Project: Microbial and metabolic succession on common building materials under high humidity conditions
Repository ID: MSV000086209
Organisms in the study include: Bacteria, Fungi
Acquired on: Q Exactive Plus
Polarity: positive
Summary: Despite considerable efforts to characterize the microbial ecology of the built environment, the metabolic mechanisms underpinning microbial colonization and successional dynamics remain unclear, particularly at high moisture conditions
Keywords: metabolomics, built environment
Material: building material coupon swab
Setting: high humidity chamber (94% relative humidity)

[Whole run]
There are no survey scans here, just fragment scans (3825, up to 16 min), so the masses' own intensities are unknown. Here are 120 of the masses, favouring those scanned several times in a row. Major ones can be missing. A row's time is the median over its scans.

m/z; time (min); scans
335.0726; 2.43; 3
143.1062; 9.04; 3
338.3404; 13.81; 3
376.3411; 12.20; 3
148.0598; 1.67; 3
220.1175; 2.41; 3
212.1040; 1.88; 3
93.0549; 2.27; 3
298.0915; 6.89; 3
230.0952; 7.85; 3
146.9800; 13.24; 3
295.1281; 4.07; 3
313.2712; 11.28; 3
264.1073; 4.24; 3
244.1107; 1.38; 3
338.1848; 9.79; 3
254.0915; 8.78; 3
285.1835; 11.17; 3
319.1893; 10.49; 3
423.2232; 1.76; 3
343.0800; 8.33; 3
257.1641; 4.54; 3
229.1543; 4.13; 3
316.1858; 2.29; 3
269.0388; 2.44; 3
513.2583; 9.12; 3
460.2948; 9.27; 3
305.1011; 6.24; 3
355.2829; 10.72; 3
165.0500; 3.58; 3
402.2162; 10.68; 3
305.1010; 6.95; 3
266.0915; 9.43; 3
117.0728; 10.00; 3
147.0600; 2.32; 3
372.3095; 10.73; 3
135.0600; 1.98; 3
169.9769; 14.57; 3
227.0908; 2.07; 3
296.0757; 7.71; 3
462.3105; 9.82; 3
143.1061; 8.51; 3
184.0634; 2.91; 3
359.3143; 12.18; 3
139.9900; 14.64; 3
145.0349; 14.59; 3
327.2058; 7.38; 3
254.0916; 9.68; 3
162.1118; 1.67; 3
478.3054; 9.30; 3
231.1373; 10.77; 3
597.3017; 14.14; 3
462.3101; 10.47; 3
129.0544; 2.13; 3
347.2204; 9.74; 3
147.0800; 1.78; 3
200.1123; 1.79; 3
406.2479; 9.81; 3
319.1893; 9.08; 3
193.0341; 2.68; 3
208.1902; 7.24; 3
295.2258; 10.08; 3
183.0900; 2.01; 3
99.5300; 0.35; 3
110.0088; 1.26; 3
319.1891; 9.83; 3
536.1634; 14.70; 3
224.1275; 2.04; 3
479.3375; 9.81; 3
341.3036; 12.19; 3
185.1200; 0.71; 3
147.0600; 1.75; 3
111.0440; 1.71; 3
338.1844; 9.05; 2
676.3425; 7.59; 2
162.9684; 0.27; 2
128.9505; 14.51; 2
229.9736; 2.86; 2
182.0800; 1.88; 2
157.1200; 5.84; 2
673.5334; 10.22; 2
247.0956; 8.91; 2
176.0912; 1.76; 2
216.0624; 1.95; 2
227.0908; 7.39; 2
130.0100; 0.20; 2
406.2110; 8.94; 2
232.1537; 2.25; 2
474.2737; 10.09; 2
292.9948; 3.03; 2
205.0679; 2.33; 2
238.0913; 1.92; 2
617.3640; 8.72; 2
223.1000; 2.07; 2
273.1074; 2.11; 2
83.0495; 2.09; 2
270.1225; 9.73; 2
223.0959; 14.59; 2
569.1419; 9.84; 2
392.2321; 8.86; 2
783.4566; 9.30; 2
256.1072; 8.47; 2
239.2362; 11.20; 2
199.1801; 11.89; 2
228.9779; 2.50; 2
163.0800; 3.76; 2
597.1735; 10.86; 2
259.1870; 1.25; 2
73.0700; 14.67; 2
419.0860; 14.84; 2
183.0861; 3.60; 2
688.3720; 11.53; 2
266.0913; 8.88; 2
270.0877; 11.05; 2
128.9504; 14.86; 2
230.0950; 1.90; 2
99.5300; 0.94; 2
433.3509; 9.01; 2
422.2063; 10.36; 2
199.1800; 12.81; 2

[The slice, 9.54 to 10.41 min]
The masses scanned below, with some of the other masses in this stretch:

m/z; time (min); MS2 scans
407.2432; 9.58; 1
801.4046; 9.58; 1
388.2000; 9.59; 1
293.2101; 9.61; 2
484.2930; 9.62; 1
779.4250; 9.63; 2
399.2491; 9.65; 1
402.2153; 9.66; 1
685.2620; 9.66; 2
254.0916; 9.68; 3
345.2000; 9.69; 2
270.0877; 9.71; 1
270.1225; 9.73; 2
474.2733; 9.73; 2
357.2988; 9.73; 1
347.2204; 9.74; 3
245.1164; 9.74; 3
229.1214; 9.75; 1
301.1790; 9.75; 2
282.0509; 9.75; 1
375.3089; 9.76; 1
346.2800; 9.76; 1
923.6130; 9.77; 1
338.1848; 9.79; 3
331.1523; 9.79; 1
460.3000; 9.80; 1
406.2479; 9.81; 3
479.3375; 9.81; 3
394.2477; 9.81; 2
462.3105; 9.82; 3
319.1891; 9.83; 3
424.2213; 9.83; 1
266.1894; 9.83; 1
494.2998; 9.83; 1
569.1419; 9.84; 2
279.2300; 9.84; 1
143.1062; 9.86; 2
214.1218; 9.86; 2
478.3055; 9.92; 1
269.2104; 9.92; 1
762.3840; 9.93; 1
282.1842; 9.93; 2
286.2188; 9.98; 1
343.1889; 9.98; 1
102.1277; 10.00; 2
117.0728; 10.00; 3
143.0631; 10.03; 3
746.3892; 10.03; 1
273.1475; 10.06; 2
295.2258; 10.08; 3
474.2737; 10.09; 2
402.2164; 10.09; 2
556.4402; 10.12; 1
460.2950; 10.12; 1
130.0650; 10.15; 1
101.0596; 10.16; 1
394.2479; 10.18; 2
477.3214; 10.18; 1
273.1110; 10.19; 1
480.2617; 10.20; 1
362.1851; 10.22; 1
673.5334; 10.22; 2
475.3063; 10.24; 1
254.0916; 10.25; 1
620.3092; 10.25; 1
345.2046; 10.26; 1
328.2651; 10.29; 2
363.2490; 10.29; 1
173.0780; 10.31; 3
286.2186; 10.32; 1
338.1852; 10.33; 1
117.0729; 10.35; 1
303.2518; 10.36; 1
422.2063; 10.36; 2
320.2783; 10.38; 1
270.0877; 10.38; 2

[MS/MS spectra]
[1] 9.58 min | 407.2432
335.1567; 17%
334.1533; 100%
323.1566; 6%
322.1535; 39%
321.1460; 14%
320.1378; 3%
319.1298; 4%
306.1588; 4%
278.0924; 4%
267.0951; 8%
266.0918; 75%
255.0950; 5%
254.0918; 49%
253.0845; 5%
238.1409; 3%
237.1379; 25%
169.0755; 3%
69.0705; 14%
Ion C24H31N4O2+, likely [M+NH4]+ of C24H27N3O2; structure open. Class: Indoles and derivatives.
Peak formulas, by exact mass: 322.1535: C19H20N3O2+ loss of C5H11N | 321.1460: C19H19N3O2+• | 266.0918: C15H12N3O2+ | 254.0918: C14H12N3O2+ | 237.1379: C16H17N2+ | 69.0705: C5H9+

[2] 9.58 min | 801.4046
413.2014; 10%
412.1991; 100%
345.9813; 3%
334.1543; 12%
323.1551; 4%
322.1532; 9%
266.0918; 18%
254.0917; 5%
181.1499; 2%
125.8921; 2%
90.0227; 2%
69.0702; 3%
Ion formula probably C48H54N6NaO4+. This ion alone may not settle the call.
Peak formulas, by exact mass: 334.1543: C20H20N3O2+ | 322.1532: C17H21N3NaO2+ | 266.0918: C15H12N3O2+ | 254.0917: C14H12N3O2+

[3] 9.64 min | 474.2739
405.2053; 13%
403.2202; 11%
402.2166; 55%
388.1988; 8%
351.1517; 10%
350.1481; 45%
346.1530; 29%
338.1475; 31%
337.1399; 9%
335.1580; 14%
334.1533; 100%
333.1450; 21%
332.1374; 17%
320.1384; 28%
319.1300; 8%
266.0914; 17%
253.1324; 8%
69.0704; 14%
Tentative formulas, best first: C20H46NO7P2+ 0.37. Low-mass fragments fit 69.0704 C5H9+.

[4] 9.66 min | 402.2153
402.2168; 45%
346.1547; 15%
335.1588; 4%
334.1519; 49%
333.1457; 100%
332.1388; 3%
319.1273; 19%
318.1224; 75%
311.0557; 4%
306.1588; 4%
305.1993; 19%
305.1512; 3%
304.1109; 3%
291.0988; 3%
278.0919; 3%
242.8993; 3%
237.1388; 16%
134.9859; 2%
Ion C25H28N3O2+, likely [M+H]+ of C25H27N3O2; structure open.
Peak formulas, by exact mass: 402.2168: C25H28N3O2+ precursor | 346.1547: C21H20N3O2+ loss of C4H8 | 333.1457: C20H19N3O2+• | 318.1224: C19H16N3O2+ loss of C6H12 | 237.1388: C16H17N2+

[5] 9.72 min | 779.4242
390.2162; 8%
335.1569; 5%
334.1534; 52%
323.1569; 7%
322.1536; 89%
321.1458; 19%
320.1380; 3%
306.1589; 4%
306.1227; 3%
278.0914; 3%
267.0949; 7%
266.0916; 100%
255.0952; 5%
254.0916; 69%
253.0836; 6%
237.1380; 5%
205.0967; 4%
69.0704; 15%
Appears at about the same time as scan 1, and together they fit one molecule, C24H27N3O2, as [M+NH4]+ there and [2M+H]+ here. The ion is then C48H55N6O4+.
Ranked candidates for C24H27N3O2 [2M+H]+: C=CC(C)(C)c1[nH]c2cc(CC=C(C)C)ccc2c1C=c1nc(O)c(=C)nc1O (21%) | C=CC(C)(C)c1[nH]c2ccc(CC=C(C)C)cc2c1C=c1nc(O)c(=C)[nH]c1=O (7%) | C=CC(C)(C)c1[nH]c2c(CC=C(C)C)cccc2c1C=c1nc(O)c(=C)[nH]c1=O (6%) | other (66%)
Peak formulas, by exact mass: 334.1534: C18H18N6O+• | 321.1458: C17H17N6O+ | 266.0916: C15H12N3O2+ | 254.0916: C14H12N3O2+ | 253.0836: C12H9N6O+ | 237.1380: C16H17N2+ | 69.0704: C5H9+

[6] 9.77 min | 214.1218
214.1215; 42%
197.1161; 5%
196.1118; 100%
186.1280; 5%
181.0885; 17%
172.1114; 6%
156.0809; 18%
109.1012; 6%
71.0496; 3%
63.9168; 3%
Ion formula C14H16NO+; adduct and structure open.
Peak formulas, by exact mass: 214.1215: C14H16NO+ precursor | 196.1118: C14H14N+ loss of H2O | 186.1280: C13H16N+ loss of CO | 181.0885: C13H11N+• | 172.1114: C12H14N+ loss of C2H2O | 156.0809: C11H10N+ loss of C3H6O | 109.1012: C8H13+

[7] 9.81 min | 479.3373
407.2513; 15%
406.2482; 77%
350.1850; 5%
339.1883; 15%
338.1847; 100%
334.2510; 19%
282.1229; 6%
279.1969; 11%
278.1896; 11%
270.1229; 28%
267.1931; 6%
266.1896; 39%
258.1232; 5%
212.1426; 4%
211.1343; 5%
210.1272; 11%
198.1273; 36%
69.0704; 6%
Ion C29H43N4O2+, likely [M+NH4]+ of C29H39N3O2; structure open.
Ranked candidates for C29H39N3O2 [M+NH4]+: echinulin, C=CC(C)(C)c1[nH]c2c(CC=C(C)C)cc(CC=C(C)C)cc2c1CC1N=C(O)C(C)N=C1O (16%) | other (84%)
Peak formulas, by exact mass: 406.2482: C25H32N3O2+ loss of C4H11N | 350.1850: C21H24N3O2+ | 338.1847: C20H24N3O2+ | 282.1229: C16H16N3O2+ | 279.1969: C20H25N+• | 278.1896: C20H24N+ | 270.1229: C15H16N3O2+ | 266.1896: C19H24N+ | 258.1232: C14H16N3O2+ | 212.1426: C15H18N+ | 210.1272: C15H16N+ | 198.1273: C14H16N+ | 69.0704: C5H9+

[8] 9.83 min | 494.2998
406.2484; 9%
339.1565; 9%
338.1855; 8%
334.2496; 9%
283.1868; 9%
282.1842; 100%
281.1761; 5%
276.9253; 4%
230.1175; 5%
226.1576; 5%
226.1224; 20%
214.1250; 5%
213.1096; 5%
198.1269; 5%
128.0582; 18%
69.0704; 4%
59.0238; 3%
Ion C29H40N3O4+, likely [M+H]+ of C29H39N3O4; structure open.
Ranked candidates for C29H39N3O4 [M+H]+: C=CC(C)(C)C(=O)Nc1c(CC=C(C)C)cc(CC=C(C)C)cc1C(=O)CC1NC(=O)C(C)NC1=O (16%) | other (84%)
Peak formulas, by exact mass: 406.2484: C25H32N3O2+ loss of C4H8O2 | 338.1855: C20H24N3O2+ | 334.2496: C19H32N3O2+ | 282.1842: C19H24NO+ | 230.1175: C14H16NO2+ | 226.1224: C15H16NO+ | 198.1269: C14H16N+ | 69.0704: C5H9+

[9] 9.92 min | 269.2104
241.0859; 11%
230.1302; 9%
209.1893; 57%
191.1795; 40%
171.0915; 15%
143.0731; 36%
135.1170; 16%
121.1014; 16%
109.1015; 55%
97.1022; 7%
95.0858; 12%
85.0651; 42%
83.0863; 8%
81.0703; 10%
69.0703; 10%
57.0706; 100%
Ion formula C16H29O3+; adduct and structure open.
Peak formulas, by exact mass: 209.1893: C14H25O+ loss of C2H4O2 | 191.1795: C14H23+ loss of C2H6O3 | 135.1170: C10H15+ | 121.1014: C9H13+ | 109.1015: C8H13+ | 95.0858: C7H11+ | 85.0651: C5H9O+ | 83.0863: C6H11+ | 81.0703: C6H9+ | 69.0703: C5H9+ | 57.0706: C4H9+

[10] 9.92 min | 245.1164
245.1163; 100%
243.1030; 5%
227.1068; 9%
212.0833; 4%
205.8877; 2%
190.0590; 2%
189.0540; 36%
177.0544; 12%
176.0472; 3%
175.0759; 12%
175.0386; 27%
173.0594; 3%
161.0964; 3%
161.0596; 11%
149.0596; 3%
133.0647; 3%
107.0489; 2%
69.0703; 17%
Ion formula C15H17O3+; adduct and structure open.
Peak formulas, by exact mass: 245.1163: C15H17O3+ precursor | 227.1068: C15H15O2+ loss of H2O | 212.0833: C14H12O2+• | 189.0540: C11H9O3+ loss of C4H8 | 177.0544: C10H9O3+ loss of C5H8 | 175.0759: C11H11O2+ loss of C4H6O | 175.0386: C10H7O3+ loss of C5H10 | 173.0594: C11H9O2+ loss of C4H8O | 161.0964: C11H13O+ loss of C4H4O2 | 161.0596: C10H9O2+ loss of C5H8O | 149.0596: C9H9O2+ loss of C6H8O | 133.0647: C9H9O+ | 107.0489: C7H7O+ | 69.0703: C5H9+

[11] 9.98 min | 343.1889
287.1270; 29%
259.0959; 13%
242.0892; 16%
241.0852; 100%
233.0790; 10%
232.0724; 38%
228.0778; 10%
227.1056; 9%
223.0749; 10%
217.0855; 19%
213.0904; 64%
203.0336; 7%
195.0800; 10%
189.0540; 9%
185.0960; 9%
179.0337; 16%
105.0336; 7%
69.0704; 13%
Ion C21H27O4+, likely [M+H]+ of C21H26O4; structure open.
Peak formulas, by exact mass: 287.1270: C17H19O4+ loss of C4H8 | 259.0959: C15H15O4+ loss of C6H12 | 241.0852: C15H13O3+ | 232.0724: C13H12O4+• | 227.1056: C15H15O2+ | 217.0855: C13H13O3+ | 213.0904: C14H13O2+ | 203.0336: C11H7O4+ | 195.0800: C14H11O+ | 189.0540: C11H9O3+ | 185.0960: C13H13O+ | 179.0337: C9H7O4+ | 105.0336: C7H5O+ | 69.0704: C5H9+

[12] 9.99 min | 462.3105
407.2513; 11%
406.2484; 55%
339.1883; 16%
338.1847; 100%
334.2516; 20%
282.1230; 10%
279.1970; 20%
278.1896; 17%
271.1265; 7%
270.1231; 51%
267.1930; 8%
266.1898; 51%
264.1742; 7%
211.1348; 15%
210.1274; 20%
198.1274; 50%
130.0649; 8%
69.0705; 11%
Comes out with scan 7, and the two masses fit one molecule, C29H39N3O2, as [M+NH4]+ there and [M+H]+ here. Level 2: echinulin | C29H39N3O2 | [M+H]+ | C=CC(C)(C)c1[nH]c2c(CC=C(C)C)cc(CC=C(C)C)cc2c1CC1NC(=O)C(C)NC1=O. Belongs to Organic acids and derivatives > Carboxylic acids and derivatives.
Peak formulas, by exact mass: 406.2484: C25H32N3O2+ loss of C4H8 | 338.1847: C20H24N3O2+ | 334.2516: C24H32N+ | 282.1230: C16H16N3O2+ | 279.1970: C20H25N+• | 278.1896: C20H24N+ | 270.1231: C15H16N3O2+ | 266.1898: C19H24N+ | 264.1742: C19H22N+ | 211.1348: C15H17N+• | 210.1274: C15H16N+ | 198.1274: C14H16N+ | 130.0649: C9H8N+ indolylmethyl (quinolinium)

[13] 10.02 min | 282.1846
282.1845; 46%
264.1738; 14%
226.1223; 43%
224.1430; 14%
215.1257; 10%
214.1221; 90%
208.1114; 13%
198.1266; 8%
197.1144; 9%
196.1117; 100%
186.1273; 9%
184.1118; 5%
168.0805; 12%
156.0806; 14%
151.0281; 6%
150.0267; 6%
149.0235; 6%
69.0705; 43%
Ion C19H24NO+, likely [M+H]+ of C19H23NO; structure open.
Ranked candidates for C19H23NO [M+H]+: C=CC(C)(C)c1[nH]c2cc(CC=C(C)C)ccc2c1C=O (24%) | C=CC(C)(C)c1[nH]c2ccc(CC=C(C)C)cc2c1C=O (22%) | CC(C)=CCC(C)(C=C(C)C=O)c1ccc(C)c(C#N)c1 (4%) | other (50%)
Peak formulas, by exact mass: 282.1845: C19H24NO+ precursor | 264.1738: C19H22N+ loss of H2O | 226.1223: C15H16NO+ loss of C4H8 | 224.1430: C16H18N+ loss of C3H6O | 214.1221: C14H16NO+ loss of C5H8 | 208.1114: C15H14N+ loss of C4H10O | 196.1117: C14H14N+ loss of C5H10O | 186.1273: C13H16N+ loss of C6H8O | 184.1118: C13H14N+ loss of C6H10O | 168.0805: C12H10N+ | 156.0806: C11H10N+ | 69.0705: C5H9+

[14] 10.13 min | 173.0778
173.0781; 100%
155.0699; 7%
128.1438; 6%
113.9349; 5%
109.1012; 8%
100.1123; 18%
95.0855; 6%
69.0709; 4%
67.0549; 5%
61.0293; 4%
Ion formula probably C6H14NaO4+.

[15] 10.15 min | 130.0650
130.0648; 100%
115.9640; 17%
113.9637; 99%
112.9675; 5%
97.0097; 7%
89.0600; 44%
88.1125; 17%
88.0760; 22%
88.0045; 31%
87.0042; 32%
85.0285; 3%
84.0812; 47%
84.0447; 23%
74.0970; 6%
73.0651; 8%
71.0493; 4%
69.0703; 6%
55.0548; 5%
Ion formula probably C9H8N+. The call may need more than this one scan. Some main peaks are unassigned, so the spectrum may be mixed.

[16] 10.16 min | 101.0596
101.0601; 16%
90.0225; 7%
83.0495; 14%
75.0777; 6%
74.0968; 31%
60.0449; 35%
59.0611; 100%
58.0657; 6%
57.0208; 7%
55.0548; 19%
Ion formula C5H9O2+; adduct and structure open. Some main peaks are unassigned, so the spectrum may be mixed.

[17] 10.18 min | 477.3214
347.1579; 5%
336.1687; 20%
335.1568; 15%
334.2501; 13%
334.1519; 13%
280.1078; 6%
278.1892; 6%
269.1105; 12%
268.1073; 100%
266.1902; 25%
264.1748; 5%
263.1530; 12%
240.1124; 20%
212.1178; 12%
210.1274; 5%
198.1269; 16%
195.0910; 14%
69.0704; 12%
Ion formula probably C29H41N4O2+.
Peak formulas, by exact mass: 334.2501: C19H32N3O2+ | 280.1078: C16H14N3O2+ | 278.1892: C20H24N+ | 268.1073: C15H14N3O2+ | 266.1902: C19H24N+ | 264.1748: C19H22N+ | 240.1124: C14H14N3O+ | 212.1178: C13H14N3+ | 210.1274: C15H16N+ | 198.1269: C14H16N+ | 195.0910: C13H11N2+ | 69.0704: C5H9+

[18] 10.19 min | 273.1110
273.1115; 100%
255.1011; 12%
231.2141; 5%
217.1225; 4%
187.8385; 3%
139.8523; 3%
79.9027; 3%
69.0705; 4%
Ion formula probably C16H17O4+.
Peak formulas, by exact mass: 273.1115: C16H17O4+ precursor | 255.1011: C16H15O3+ loss of H2O | 217.1225: C14H17O2+ loss of C2O2 | 69.0705: C5H9+

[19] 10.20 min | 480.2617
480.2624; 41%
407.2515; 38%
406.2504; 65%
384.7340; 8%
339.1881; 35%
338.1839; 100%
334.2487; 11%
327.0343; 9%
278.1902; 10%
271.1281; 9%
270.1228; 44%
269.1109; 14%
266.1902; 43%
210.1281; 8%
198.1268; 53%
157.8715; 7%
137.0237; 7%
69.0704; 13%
Ion C29H35N3NaO2+, likely [M+Na]+ of C29H35N3O2; structure open. Class: Indoles and derivatives. This ion alone may not settle the call.
Peak formulas, by exact mass: 480.2624: C29H35N3NaO2+ precursor | 338.1839: C18H25N3NaO2+ | 278.1902: C20H24N+ | 270.1228: C15H16N3O2+ | 266.1902: C19H24N+ | 210.1281: C15H16N+ | 198.1268: C14H16N+ | 69.0704: C5H9+

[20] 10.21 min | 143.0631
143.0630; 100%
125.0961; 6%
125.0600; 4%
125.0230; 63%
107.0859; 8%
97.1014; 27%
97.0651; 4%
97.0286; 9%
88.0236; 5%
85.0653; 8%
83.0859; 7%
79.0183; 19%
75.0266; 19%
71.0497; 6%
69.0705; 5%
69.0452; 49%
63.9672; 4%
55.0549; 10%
Ion formula probably C6H11N2S+. The call may need more than this one scan.

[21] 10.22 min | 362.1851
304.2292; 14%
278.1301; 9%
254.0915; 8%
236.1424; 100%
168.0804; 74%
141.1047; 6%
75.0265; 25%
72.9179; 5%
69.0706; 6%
Tentative formulas, best first: C22H24N3O2+ 0.77. If right, neutral C22H23N3O2, [M+H]+. Assuming C22H24N3O2+: fragment formulas: 254.0915 C14H12N3O2+, 236.1424 C17H18N+, 168.0804 C12H10N+, 69.0706 C5H9+.

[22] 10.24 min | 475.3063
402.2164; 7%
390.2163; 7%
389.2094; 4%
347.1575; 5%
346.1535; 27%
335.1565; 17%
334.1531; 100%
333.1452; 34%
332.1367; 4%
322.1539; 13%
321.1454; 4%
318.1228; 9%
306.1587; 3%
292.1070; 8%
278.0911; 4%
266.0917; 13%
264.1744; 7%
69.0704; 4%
Comes out with scan 19, and the two masses fit one molecule, C29H35N3O2, as [M+Na]+ there and [M+NH4]+ here. The ion is then C29H39N4O2+.

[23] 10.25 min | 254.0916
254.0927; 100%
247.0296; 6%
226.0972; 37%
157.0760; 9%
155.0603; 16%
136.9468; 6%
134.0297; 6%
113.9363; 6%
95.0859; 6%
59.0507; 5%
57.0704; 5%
Ion C14H12N3O2+, likely [M+H]+ of C14H11N3O2; structure open.
Ranked candidates for C14H11N3O2 [M+H]+: 6-methoxy-1-pyridin-2-ylbenzimidazole-2-carbaldehyde, COc1ccc2nc(C=O)n(-c3ccccn3)c2c1 (20%) | Nc1c(-c2ccc(O)cc2)ccn2ncc(C=O)c12 (6%) | other (74%)
Peak formulas, by exact mass: 254.0927: C14H12N3O2+ precursor | 226.0972: C13H12N3O+ loss of CO | 157.0760: C10H9N2+ loss of C4H3NO2 | 155.0603: C10H7N2+ loss of C4H5NO2

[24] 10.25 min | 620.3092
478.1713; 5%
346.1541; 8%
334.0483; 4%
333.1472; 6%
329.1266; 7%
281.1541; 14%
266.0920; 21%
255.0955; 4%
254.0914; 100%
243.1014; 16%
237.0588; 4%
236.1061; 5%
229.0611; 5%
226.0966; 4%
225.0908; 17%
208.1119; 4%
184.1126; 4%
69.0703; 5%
Tentatively C=CC(C)(C)c1[nH]c2ccccc2c1C=C1NC(=O)C2(CC(C)C=CC2C=Cc2c(O)cc(CC=C(C)C)c(O)c2C=O)NC1=O or a related isomer (C38H41N3O5, [M+H]+). Class: Prenol lipids.
Ranked candidates for C38H41N3O5 [M+H]+: C=CC(C)(C)c1[nH]c2ccccc2c1C=C1NC(=O)C2(CC(C)C=CC2C=Cc2c(O)cc(CC=C(C)C)c(O)c2C=O)NC1=O (39%) | C=CC(C)(C)c1[nH]c2ccccc2c1C=C1NC(=O)C2(CC(C=Cc3c(O)cc(CC=C(C)C)c(O)c3C=O)C=CC2C)NC1=O (18%) | other (43%)
Peak formulas, by exact mass: 346.1541: C21H20N3O2+ | 281.1541: C19H21O2+ | 266.0920: C15H12N3O2+ | 254.0914: C14H12N3O2+ | 243.1014: C15H15O3+ | 236.1061: C16H14NO+ | 229.0611: C12H9N2O3+ | 225.0908: C15H13O2+ | 69.0703: C5H9+

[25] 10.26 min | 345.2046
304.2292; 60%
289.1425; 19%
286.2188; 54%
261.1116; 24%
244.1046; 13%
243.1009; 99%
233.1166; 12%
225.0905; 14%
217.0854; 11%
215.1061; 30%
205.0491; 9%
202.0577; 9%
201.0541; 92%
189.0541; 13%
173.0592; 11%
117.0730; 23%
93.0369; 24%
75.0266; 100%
Ion C21H29O4+, likely [M+H]+ of C21H28O4; structure open.
Peak formulas, by exact mass: 289.1425: C17H21O4+ loss of C4H8 | 261.1116: C15H17O4+ loss of C6H12 | 243.1009: C15H15O3+ | 233.1166: C14H17O3+ | 217.0854: C13H13O3+ | 215.1061: C14H15O2+ | 205.0491: C11H9O4+ | 201.0541: C12H9O3+ | 189.0541: C11H9O3+ | 173.0592: C11H9O2+

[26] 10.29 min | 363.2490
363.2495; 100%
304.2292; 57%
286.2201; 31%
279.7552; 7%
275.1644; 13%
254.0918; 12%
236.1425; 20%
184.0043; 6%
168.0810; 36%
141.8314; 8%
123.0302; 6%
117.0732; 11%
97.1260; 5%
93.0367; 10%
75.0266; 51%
Ion formula probably C20H36NaO4+. This ion alone may not settle the call. Some main peaks are unassigned, so the spectrum may be mixed.

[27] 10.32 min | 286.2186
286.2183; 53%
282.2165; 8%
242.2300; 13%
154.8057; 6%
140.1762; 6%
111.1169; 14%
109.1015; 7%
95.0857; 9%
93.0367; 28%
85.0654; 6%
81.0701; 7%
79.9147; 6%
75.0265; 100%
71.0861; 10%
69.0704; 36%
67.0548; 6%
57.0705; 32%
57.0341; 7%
Tentative formulas, best first: C16H32NOS+ 0.79. If right, neutral C16H31NOS, [M+H]+. Assuming C16H32NOS+: peaks explained: 111.1169 C8H15+, 109.1015 C8H13+, 95.0857 C7H11+, 93.0367 C3H9OS+, 85.0654 C5H9O+, 81.0701 C6H9+, 75.0265 C3H7S+, 71.0861 C5H11+, 69.0704 C5H9+, 67.0548 C5H7+, 57.0705 C4H9+, 57.0341 C3H5O+.

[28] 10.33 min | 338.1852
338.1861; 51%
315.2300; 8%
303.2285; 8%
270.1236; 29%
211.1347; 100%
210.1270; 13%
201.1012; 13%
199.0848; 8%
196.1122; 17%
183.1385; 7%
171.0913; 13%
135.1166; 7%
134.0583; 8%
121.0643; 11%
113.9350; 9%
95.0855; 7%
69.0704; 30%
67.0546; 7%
Ion formula probably C20H24N3O2+.
Peak formulas, by exact mass: 338.1861: C20H24N3O2+ precursor | 270.1236: C15H16N3O2+ loss of C5H8 | 211.1347: C15H17N+• | 210.1270: C15H16N+ | 201.1012: C12H13N2O+ | 196.1122: C14H14N+ | 183.1385: C11H19O2+ | 171.0913: C11H11N2+ | 135.1166: C10H15+ | 121.0643: C8H9O+ | 95.0855: C7H11+ | 69.0704: C5H9+ | 67.0546: C5H7+

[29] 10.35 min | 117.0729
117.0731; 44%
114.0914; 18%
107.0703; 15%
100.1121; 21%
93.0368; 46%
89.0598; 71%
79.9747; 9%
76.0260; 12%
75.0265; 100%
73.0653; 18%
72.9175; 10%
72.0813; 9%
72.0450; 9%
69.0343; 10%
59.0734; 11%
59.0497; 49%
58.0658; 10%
Losses from the precursor: C3H6 to 75.0265.

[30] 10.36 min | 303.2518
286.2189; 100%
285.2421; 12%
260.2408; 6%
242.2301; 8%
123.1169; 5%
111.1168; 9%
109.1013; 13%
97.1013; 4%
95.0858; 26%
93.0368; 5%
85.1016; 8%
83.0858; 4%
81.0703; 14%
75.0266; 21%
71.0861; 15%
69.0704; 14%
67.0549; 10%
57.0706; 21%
Ion formula C17H35O4+; adduct and structure open. Class: Glycerolipids.
Peak formulas, by exact mass: 285.2421: C17H33O3+ loss of H2O | 123.1169: C9H15+ | 111.1168: C8H15+ | 109.1013: C8H13+ | 97.1013: C7H13+ | 95.0858: C7H11+ | 85.1016: C6H13+ | 83.0858: C6H11+ | 81.0703: C6H9+ | 71.0861: C5H11+ | 69.0704: C5H9+ | 67.0549: C5H7+ | 57.0706: C4H9+

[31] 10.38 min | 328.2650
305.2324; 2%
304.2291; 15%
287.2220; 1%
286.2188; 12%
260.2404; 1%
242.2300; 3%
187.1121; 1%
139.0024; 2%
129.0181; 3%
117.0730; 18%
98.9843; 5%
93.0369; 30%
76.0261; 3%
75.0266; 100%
Tentative formulas, best first: C19H38NOS+ 0.31. Losses from the precursor: C3H6 to 286.2188.

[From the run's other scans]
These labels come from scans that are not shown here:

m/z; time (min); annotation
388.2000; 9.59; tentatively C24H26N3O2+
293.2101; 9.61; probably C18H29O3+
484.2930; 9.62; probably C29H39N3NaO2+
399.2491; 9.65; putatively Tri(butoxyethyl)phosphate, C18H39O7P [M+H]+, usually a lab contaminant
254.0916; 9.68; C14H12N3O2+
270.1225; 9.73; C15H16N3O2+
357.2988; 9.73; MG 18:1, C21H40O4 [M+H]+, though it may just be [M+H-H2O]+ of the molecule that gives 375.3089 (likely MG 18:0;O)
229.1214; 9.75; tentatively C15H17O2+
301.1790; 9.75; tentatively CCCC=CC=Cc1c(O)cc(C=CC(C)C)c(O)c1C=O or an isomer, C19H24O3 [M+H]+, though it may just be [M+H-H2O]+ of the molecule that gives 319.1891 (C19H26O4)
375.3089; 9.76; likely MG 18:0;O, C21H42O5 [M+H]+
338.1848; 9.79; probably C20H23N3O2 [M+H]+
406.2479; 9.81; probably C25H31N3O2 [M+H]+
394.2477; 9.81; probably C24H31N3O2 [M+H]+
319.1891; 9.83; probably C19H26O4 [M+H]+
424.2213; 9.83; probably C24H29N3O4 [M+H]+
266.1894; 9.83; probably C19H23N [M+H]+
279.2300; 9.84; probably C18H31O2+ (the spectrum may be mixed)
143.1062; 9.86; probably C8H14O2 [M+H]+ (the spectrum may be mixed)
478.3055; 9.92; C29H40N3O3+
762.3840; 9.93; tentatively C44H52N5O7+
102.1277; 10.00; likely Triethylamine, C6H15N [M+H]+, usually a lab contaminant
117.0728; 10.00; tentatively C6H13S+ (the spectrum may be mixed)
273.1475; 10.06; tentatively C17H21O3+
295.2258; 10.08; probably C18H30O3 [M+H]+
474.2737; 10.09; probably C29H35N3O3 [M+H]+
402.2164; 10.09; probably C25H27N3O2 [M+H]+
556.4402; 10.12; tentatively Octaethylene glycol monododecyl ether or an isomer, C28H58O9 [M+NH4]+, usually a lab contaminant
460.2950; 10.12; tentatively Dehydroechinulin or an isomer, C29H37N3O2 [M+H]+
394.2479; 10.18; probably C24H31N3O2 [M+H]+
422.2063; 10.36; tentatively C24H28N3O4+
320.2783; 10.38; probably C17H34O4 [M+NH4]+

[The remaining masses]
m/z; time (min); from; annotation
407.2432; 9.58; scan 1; probably C24H27N3O2 [M+NH4]+
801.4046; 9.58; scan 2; tentatively C48H54N6NaO4+
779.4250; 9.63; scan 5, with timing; probably [2M+H]+ of the molecule that gives 407.2432 (C24H27N3O2)
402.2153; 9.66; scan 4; probably C25H27N3O2 [M+H]+
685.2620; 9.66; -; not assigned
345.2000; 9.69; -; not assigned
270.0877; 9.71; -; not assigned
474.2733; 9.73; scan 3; not assigned
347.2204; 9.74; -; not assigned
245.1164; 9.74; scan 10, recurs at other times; C15H17O3+ (perhaps background, or a peak's tail)
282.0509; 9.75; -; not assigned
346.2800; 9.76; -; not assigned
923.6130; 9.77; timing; probably [2M+H]+ of the molecule that gives 462.3105 (putatively echinulin)
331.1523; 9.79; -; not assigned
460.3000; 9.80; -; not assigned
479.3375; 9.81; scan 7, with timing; probably [M+NH4]+ of the molecule that gives 462.3105 (putatively echinulin)
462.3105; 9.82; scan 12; putatively echinulin, C29H39N3O2 [M+H]+
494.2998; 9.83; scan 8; probably C29H39N3O4 [M+H]+
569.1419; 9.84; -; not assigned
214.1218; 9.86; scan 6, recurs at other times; C14H16NO+ (perhaps background, or a peak's tail)
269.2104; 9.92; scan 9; C16H29O3+
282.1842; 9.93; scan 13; probably C19H23NO [M+H]+
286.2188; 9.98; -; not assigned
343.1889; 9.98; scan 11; probably C21H26O4 [M+H]+
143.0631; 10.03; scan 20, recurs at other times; tentatively C6H11N2S+ (perhaps background, or a peak's tail)
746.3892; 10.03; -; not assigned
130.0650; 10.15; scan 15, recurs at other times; tentatively C9H8N+ (the spectrum may be mixed) (perhaps background, or a peak's tail)
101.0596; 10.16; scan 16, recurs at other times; probably C5H9O2+ (the spectrum may be mixed) (perhaps background, or a peak's tail)
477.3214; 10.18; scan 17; tentatively C29H41N4O2+
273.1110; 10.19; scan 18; tentatively C16H17O4+
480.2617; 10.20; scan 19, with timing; probably [M+Na]+ of the molecule that gives 475.3063 (C29H35N3O2)
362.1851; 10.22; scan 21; not assigned
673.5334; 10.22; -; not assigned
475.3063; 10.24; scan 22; probably C29H35N3O2 [M+NH4]+
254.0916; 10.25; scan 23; probably C14H11N3O2 [M+H]+
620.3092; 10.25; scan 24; tentatively C=CC(C)(C)c1[nH]c2ccccc2c1C=C1NC(=O)C2(CC(C)C=CC2C=Cc2c(O)cc(CC=C(C)C)c(O)c2C=O)NC1=O or an isomer, C38H41N3O5 [M+H]+
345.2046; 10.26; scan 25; probably C21H28O4 [M+H]+
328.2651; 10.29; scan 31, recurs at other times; not assigned (perhaps background, or a peak's tail)
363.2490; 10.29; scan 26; tentatively C20H36NaO4+ (the spectrum may be mixed)
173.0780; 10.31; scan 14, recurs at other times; tentatively C6H14NaO4+ (perhaps background, or a peak's tail)
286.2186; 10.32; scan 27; not assigned
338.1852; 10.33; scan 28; tentatively C20H24N3O2+
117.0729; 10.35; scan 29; not assigned
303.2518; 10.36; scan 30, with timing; probably [M+H]+ of the molecule that gives 320.2783 (C17H34O4)
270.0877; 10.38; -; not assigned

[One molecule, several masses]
- At 9.58 min, 2 masses probably come from one molecule, C24H27N3O2: 407.2432 [M+NH4]+ and 779.4250 [2M+H]+.
- At 9.82 min, 3 masses probably come from one molecule, putatively echinulin (C29H39N3O2): 462.3105 [M+H]+, 479.3375 [M+NH4]+ and 923.6130 [2M+H]+.
- At 10.24 min, 2 masses probably come from one molecule, C29H35N3O2: 475.3063 [M+NH4]+ and 480.2617 [M+Na]+.
- At 10.38 min, 2 masses probably come from one molecule, C17H34O4: 320.2783 [M+NH4]+ and 303.2518 [M+H]+.